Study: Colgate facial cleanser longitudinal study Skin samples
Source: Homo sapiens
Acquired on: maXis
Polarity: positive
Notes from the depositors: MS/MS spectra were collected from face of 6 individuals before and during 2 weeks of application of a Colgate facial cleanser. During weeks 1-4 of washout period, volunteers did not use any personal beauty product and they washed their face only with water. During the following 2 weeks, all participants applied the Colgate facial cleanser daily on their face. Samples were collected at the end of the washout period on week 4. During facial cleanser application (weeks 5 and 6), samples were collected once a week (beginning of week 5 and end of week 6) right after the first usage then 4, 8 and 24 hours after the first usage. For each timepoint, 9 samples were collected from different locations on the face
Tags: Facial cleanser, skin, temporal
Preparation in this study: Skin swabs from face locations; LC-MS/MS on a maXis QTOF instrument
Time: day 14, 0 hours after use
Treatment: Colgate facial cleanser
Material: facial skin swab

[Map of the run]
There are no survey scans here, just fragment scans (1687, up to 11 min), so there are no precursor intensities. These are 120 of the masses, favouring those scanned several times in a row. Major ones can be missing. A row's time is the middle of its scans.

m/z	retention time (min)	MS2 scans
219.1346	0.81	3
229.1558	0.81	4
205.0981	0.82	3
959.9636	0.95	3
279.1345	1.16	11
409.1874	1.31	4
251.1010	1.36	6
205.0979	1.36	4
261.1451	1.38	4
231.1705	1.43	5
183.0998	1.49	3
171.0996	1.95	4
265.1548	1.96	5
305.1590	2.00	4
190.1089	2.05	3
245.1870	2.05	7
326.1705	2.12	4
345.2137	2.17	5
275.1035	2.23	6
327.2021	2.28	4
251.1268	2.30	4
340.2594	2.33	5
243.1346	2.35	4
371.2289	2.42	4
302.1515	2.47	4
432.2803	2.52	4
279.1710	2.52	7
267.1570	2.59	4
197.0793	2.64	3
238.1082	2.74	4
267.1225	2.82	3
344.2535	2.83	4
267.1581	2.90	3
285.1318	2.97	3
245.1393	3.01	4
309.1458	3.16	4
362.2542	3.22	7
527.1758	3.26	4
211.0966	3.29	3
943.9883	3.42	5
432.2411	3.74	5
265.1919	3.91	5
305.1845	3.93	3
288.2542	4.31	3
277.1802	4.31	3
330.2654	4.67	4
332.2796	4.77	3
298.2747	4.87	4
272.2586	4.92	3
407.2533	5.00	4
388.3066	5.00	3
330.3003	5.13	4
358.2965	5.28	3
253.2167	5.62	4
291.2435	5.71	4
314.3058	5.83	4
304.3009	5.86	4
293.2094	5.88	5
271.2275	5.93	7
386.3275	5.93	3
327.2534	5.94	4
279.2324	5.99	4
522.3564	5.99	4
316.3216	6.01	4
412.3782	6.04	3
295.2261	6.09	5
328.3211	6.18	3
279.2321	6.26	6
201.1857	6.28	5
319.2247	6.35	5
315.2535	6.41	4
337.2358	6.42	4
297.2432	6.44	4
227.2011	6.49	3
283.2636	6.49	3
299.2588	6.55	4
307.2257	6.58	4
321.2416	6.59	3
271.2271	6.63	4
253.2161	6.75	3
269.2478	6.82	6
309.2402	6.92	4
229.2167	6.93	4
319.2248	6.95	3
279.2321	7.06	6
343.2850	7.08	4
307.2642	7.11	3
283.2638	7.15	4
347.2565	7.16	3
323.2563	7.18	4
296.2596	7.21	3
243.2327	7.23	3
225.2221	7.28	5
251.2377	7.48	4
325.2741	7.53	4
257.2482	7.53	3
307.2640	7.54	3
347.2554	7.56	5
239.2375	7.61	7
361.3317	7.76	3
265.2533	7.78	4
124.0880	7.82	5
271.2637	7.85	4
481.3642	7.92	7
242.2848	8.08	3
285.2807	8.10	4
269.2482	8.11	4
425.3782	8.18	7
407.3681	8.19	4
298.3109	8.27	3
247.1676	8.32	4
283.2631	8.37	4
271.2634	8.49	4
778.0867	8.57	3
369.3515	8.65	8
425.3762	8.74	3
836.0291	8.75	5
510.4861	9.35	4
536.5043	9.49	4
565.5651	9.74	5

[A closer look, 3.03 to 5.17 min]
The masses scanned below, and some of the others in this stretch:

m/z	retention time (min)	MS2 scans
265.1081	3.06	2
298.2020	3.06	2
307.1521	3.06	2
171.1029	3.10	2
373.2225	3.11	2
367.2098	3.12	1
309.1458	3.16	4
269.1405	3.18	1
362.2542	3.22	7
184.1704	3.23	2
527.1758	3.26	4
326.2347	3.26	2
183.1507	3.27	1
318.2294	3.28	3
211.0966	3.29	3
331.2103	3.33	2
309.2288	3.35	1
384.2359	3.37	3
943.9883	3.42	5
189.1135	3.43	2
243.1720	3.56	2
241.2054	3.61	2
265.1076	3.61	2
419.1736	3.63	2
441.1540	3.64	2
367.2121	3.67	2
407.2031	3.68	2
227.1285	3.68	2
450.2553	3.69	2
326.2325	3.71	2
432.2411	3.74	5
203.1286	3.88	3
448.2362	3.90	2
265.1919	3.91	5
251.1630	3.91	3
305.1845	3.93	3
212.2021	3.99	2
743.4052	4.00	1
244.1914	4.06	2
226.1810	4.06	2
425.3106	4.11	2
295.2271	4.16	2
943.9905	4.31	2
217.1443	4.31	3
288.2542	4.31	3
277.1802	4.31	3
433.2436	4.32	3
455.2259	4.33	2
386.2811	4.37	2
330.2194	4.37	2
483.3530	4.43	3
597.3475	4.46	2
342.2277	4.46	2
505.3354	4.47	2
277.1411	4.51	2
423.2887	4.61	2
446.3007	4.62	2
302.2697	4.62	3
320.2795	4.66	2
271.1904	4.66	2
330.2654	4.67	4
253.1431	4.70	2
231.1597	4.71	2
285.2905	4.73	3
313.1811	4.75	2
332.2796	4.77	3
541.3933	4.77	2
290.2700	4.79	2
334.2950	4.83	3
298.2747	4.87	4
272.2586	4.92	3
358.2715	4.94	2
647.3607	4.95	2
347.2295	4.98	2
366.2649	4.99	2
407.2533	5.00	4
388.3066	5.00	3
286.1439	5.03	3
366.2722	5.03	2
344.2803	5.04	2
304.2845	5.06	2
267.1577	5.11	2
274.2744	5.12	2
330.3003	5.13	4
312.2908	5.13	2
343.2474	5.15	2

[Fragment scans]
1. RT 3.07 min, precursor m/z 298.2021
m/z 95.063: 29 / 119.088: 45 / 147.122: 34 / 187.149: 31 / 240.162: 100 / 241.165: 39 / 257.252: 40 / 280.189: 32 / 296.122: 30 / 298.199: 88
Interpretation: Best ion formula, uncertain: C16H28NO4+. Some main peaks are unassigned, so the spectrum may be mixed.

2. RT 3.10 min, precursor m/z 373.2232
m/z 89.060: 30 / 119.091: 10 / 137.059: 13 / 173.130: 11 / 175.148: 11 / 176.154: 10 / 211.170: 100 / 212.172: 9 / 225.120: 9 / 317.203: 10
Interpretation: Likely formula C19H32O7 ([M+H]+, ion C19H33O7+). A better scan would help confirm this. (p = 0.85).
Annotated peaks:
- 89.060 = C4H9O2+
- 137.059 = C8H9O2+
- 175.148 = C13H19+
- 211.170 = C13H23O2+

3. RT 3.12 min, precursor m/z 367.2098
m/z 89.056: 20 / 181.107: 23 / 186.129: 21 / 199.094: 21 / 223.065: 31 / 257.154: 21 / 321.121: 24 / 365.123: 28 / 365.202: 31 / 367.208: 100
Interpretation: Best ion formula, uncertain: C16H27N6O4+. A better scan would help confirm this.

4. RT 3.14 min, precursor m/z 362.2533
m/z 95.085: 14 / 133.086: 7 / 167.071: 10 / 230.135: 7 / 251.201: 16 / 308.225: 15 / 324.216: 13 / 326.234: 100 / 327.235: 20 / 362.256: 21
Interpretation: Best ion formula, uncertain: C18H36NO6+. (p = 0.75).
Annotated peaks:
- 95.085 = C7H11+
- 133.086 = C6H13O3+
- 167.071 = C9H11O3+
- 251.201 = C16H27O2+
- 326.234 = C18H32NO4+
- 362.256 = C18H36NO6+ (precursor)

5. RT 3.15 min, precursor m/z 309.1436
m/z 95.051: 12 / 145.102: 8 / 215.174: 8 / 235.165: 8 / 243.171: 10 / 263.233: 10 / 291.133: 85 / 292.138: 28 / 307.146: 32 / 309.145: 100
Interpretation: Best ion formula, uncertain: C15H21N2O5+. A better scan would help confirm this.

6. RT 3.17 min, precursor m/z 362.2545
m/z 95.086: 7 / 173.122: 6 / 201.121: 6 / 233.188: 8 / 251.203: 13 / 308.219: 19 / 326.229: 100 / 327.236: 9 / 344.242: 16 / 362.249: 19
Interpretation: Composition C18H36NO6+; not identified further. A better scan would help confirm this.

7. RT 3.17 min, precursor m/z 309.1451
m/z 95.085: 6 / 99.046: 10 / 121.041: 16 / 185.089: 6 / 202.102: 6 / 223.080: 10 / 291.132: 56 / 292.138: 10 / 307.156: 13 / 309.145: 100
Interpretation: Best ion formula, uncertain: C15H21N2O5+. A better scan would help confirm this.

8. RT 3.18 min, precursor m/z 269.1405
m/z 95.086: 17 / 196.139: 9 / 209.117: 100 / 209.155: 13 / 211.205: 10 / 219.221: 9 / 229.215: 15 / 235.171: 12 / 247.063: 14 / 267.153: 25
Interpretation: Small ions: 95.086 C7H11+. Formula: undetermined. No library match.

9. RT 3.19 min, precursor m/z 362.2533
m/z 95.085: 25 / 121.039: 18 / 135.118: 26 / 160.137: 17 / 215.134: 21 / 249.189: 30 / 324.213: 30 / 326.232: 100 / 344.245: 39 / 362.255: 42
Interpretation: Composition C18H36NO6+; not identified further. A better scan would help confirm this.

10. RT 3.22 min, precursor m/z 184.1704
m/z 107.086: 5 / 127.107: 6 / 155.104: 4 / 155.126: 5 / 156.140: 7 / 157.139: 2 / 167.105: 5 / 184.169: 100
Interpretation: Composition C11H22NO+; not identified further. A better scan would help confirm this.

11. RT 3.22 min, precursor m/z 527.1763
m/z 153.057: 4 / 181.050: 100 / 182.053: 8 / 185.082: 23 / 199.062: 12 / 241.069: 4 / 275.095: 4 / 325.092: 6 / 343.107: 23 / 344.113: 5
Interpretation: Likely formula C24H30O13 ([M+H]+, ion C24H31O13+). A better scan would help confirm this. (p = 0.77).
Annotated peaks:
- 181.050 = C9H9O4+
- 325.092 = C15H17O8+
Possible structures for C24H30O13 [M+H]+ (probability):
- 0.17 COc1cc(C(=O)OCC2OC(Oc3cc(OC)c(OC)c(OC)c3)C(O)C(O)C2O)cc(OC)c1O
- 0.03 COc1cc(OC)c(OC2OC(COC(=O)c3cc(OC)c(O)c(OC)c3)C(O)C(O)C2O)c(OC)c1 (in silico)
- 0.80 something else

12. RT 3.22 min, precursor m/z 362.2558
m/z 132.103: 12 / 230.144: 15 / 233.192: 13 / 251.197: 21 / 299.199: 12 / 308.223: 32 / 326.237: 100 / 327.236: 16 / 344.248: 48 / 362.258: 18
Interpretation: Composition C18H36NO6+; not identified further. A better scan would help confirm this.

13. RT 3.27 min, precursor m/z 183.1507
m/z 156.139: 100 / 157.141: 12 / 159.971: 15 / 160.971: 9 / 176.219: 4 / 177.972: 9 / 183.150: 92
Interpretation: Losses from the precursor: HCN to 156.139. Small ions: 156.139 C9H18NO+. Formula: undetermined. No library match.

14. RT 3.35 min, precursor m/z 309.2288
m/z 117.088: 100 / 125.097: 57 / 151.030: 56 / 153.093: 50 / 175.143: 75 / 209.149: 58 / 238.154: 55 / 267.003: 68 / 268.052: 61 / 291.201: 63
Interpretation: Formula: undetermined. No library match.

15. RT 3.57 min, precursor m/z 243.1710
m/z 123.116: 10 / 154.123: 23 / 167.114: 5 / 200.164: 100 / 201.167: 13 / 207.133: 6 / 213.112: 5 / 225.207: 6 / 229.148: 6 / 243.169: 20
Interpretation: Likely formula C12H22N2O3 ([M+H]+, ion C12H23N2O3+). (p = 0.90).
Annotated peaks:
- 123.116 = C9H15+
- 154.123 = C9H16NO+
- 200.164 = C11H22NO2+
- 243.169 = C12H23N2O3+ (precursor)

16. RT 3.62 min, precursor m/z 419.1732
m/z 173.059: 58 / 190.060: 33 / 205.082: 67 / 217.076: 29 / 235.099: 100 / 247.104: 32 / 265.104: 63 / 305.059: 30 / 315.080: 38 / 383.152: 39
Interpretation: C18H21F2N8O2+ fits the precursor's mass; [M+H]+ of C18H20F2N8O2. Structure not assigned.
Annotated peaks:
- 305.059 = C12H7F2N6O2+
- 315.080 = C14H9F2N6O+
- 383.152 = C18H17F2N8+

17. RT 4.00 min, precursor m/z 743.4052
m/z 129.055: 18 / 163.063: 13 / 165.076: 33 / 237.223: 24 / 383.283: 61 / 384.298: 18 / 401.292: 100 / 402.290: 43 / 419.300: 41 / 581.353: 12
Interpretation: Composition C34H63O17+; not identified further. (p = 0.91).
Annotated peaks:
- 129.055 = C6H9O3+
- 165.076 = C6H13O5+
- 237.223 = C16H29O+
- 401.292 = C22H41O6+
- 419.300 = C22H43O7+
- 581.353 = C28H53O12+

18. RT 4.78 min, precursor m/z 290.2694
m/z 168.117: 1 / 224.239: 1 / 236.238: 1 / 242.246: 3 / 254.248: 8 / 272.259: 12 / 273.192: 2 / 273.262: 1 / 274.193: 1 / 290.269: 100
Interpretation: Likely formula C16H35NO3 ([M+H]+, ion C16H36NO3+). (p = 0.95).
Annotated peaks:
- 224.239 = C15H30N+
- 236.238 = C16H30N+
- 242.246 = C15H32NO+
- 254.248 = C16H32NO+
- 272.259 = C16H34NO2+
- 290.269 = C16H36NO3+ (precursor)

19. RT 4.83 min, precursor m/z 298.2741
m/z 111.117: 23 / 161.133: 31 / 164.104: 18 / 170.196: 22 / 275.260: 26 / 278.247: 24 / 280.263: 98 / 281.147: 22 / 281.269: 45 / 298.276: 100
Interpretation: Composition C18H36NO2+; not identified further.

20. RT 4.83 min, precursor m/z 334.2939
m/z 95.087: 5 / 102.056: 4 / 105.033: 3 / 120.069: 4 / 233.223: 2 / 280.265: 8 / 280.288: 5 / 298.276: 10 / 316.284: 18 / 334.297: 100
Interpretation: Best ion formula, uncertain: C18H40NO4+.

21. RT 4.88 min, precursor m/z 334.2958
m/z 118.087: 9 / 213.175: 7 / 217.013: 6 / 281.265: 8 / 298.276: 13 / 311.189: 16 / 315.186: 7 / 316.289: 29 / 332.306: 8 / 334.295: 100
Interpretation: Best ion formula, uncertain: C18H40NO4+. A better scan would help confirm this.

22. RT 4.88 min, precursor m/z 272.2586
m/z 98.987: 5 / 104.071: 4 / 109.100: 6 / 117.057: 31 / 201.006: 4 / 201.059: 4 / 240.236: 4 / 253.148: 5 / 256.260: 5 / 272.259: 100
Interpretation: Best ion formula, uncertain: C16H34NO2+.

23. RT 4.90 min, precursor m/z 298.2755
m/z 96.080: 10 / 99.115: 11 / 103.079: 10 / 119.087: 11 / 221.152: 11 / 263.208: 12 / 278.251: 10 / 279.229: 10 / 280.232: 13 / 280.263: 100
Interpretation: Losses from the precursor: H2O to 280.263. Tentative formulas, best first: C18H36NO2+ 0.38. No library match.

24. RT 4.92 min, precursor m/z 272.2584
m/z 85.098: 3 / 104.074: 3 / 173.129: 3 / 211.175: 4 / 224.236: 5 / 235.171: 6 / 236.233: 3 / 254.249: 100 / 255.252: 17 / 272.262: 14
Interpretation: Likely formula C16H33NO2 ([M+H]+, ion C16H34NO2+). A better scan would help confirm this. (p = 0.92).
Annotated peaks:
- 224.236 = C15H30N+
- 254.249 = C16H32NO+

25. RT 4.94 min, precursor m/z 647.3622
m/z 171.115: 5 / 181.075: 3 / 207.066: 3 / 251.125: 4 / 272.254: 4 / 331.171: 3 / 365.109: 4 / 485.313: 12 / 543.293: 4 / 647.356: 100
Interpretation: Best ion formula, uncertain: C30H56NaO13+. This ion alone may not settle the call. (p = 0.71).
Annotated peaks:
- 207.066 = C11H11O4+
- 365.109 = C14H21O11+
- 485.313 = C26H45O8+
- 647.356 = C30H56NaO13+ (precursor)

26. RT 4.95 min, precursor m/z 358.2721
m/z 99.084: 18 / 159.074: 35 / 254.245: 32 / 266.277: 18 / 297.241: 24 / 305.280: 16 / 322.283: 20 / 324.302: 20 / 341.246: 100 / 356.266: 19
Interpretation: Best ion formula, uncertain: C18H36N3O4+. A better scan would help confirm this.

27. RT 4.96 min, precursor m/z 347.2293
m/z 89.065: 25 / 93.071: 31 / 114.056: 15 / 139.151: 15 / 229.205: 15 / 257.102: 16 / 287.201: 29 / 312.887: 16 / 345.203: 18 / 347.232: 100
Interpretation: Best ion formula, uncertain: C20H31N2O3+. A better scan would help confirm this.

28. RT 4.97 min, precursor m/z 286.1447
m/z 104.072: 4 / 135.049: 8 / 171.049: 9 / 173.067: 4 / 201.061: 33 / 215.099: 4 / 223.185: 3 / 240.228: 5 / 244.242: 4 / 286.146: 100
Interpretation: Composition C17H20NO3+; not identified further. A better scan would help confirm this.

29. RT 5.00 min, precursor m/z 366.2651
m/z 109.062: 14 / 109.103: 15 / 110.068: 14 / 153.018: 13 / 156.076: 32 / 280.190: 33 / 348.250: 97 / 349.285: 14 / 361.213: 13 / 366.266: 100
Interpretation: Best ion formula, uncertain: C21H36NO4+. A better scan would help confirm this.

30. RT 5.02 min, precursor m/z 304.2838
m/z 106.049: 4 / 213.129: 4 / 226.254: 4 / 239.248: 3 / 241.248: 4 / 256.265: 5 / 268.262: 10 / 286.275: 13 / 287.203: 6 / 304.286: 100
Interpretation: Likely formula C17H37NO3 ([M+H]+, ion C17H38NO3+).

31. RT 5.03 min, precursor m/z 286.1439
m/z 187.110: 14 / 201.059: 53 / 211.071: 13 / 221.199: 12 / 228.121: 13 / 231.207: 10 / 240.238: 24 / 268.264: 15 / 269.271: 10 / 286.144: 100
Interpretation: Best ion formula, uncertain: C17H20NO3+.

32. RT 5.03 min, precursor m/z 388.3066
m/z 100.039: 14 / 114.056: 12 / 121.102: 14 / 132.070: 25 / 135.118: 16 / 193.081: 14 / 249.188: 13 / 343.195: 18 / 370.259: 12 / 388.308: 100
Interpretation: Small ions: 121.102 C9H13+, 114.056 C5H8NO2+, 100.039 C4H6NO2+. Formula: undetermined. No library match.

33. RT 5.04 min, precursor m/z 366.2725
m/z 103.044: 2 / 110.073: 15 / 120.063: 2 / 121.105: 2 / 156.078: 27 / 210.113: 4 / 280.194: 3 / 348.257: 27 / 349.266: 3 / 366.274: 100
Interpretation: Best ion formula, uncertain: C20H36N3O3+. (p = 0.60).
Annotated peaks:
- 210.113 = C11H16NO3+
- 366.274 = C20H36N3O3+ (precursor)
Possible structures for C20H35N3O3 [M+H]+ (probability):
- 0.15 C14:0 N-Acyl Histidine, CCCCCCCCCCCCCC(=O)NC(Cc1cnc[nH]1)C(=O)O
- 0.85 something else

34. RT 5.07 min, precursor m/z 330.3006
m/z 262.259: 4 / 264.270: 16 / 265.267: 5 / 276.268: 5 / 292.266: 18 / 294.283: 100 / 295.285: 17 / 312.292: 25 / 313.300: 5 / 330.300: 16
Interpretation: Composition C19H40NO3+; not identified further. A better scan would help confirm this.

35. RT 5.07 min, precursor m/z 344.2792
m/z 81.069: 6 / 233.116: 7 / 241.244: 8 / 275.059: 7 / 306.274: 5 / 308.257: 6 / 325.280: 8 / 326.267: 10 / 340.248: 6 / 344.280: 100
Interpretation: Best ion formula, uncertain: C19H38NO4+.

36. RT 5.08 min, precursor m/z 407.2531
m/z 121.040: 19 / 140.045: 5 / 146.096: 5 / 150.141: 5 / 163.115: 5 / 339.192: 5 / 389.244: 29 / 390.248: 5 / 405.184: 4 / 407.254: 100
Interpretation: Losses from the precursor: H2O to 389.244, C5H8 to 339.192. Tentative formulas, best first: C22H35N2O5+ 0.66. If right, neutral C22H34N2O5, [M+H]+. Assuming C22H35N2O5+: assigned ions: 389.244 C22H33N2O4+, 146.096 C10H12N+, 121.040 C6H5N2O+. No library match.

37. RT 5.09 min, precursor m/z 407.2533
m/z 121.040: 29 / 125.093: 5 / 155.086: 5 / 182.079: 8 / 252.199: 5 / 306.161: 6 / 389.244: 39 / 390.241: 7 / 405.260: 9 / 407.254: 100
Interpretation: Losses from the precursor: H2O to 389.244. Small ions: 155.086 C12H11+. Formula: undetermined. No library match.

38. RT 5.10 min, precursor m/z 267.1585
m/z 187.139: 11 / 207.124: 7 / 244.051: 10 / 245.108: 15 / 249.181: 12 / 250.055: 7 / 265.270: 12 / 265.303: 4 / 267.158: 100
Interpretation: Best ion formula, uncertain: C15H23O4+. A better scan would help confirm this.

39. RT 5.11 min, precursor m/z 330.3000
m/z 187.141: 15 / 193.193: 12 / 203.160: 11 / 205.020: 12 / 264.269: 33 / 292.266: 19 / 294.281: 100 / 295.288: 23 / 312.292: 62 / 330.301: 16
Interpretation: Likely formula C19H39NO3 ([M+H]+, ion C19H40NO3+). (p = 0.75).
Annotated peaks:
- 264.269 = C18H34N+
- 294.281 = C19H36NO+
- 312.292 = C19H38NO2+
- 330.301 = C19H40NO3+ (precursor)

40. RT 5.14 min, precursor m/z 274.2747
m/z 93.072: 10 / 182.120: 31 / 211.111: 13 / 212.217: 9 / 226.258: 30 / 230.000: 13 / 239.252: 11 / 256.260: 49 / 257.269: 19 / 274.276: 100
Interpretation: Composition C16H36NO2+; not identified further. A better scan would help confirm this. Some main peaks are unassigned, so the spectrum may be mixed.

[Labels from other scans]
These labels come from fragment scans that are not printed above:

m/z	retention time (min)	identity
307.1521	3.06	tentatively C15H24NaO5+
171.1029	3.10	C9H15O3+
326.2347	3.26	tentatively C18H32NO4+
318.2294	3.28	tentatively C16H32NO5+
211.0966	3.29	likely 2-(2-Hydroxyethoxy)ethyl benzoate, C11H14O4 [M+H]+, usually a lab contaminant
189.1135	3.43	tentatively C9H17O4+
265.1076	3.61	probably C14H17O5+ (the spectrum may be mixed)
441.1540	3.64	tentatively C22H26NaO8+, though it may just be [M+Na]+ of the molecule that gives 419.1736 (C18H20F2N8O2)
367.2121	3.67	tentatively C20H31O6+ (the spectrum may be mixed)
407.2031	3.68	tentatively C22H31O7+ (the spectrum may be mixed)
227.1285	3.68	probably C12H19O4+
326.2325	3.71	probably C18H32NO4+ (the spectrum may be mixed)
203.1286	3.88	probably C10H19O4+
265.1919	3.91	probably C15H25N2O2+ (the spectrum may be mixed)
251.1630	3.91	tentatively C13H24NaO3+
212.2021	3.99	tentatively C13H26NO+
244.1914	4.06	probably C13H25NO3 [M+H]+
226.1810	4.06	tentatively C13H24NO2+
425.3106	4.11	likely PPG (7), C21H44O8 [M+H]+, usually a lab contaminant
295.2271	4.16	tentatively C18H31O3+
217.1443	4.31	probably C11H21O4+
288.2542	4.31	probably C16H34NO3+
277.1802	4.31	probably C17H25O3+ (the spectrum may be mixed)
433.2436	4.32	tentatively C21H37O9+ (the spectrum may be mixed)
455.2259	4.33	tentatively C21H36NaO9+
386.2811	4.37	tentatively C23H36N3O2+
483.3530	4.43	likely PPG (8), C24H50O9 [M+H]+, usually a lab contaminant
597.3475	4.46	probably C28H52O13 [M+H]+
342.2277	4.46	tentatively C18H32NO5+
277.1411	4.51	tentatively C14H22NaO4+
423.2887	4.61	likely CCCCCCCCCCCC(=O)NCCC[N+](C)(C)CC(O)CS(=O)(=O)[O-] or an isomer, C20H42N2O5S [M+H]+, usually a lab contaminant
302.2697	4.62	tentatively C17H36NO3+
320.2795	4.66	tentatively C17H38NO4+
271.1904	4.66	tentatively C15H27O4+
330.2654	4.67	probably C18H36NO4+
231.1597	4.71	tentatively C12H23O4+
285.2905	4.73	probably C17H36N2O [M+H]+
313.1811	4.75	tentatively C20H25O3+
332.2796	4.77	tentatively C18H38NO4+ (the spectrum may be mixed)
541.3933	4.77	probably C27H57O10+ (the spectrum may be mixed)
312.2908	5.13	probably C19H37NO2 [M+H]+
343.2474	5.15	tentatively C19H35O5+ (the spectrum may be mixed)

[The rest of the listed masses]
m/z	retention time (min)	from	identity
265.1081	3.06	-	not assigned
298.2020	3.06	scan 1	tentatively C16H28NO4+ (the spectrum may be mixed)
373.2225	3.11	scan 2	probably C19H32O7 [M+H]+
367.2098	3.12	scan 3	tentatively C16H27N6O4+
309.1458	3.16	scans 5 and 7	tentatively C15H21N2O5+
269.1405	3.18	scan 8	not assigned
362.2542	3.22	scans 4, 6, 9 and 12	tentatively C18H36NO6+
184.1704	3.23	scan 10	probably C11H22NO+
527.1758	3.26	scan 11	probably C24H30O13 [M+H]+
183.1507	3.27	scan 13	not assigned
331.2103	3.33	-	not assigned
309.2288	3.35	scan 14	not assigned
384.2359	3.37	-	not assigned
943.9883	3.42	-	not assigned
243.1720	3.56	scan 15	probably C12H22N2O3 [M+H]+
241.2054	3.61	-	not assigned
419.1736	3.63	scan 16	probably C18H20F2N8O2 [M+H]+
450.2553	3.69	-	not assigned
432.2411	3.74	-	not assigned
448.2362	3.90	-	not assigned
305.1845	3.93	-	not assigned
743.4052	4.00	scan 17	C34H63O17+
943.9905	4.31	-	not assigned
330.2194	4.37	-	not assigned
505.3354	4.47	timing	probably [M+Na]+ of the molecule that gives 483.3530 (likely PPG (8)), usually a lab contaminant
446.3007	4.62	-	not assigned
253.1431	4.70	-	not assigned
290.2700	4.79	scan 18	probably C16H35NO3 [M+H]+
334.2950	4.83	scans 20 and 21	tentatively C18H40NO4+
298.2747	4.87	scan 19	probably C18H36NO2+
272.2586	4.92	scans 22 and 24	probably C16H33NO2 [M+H]+
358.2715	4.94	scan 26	tentatively C18H36N3O4+
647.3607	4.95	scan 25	tentatively C30H56NaO13+
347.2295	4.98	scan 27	tentatively C20H31N2O3+
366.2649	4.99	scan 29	tentatively C21H36NO4+
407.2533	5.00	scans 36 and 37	not assigned
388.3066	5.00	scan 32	not assigned
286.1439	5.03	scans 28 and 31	probably C17H20NO3+
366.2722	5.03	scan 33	tentatively C20H36N3O3+
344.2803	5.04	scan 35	tentatively C19H38NO4+
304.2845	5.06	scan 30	probably C17H37NO3 [M+H]+
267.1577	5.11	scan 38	tentatively C15H23O4+
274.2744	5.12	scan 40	probably C16H36NO2+ (the spectrum may be mixed)
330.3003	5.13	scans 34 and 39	probably C19H39NO3 [M+H]+

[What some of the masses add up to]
- At 4.43 min, 2 masses probably come from one molecule, likely PPG (8) (C24H50O9), usually a lab contaminant: 483.3530 [M+H]+ and 505.3354 [M+Na]+.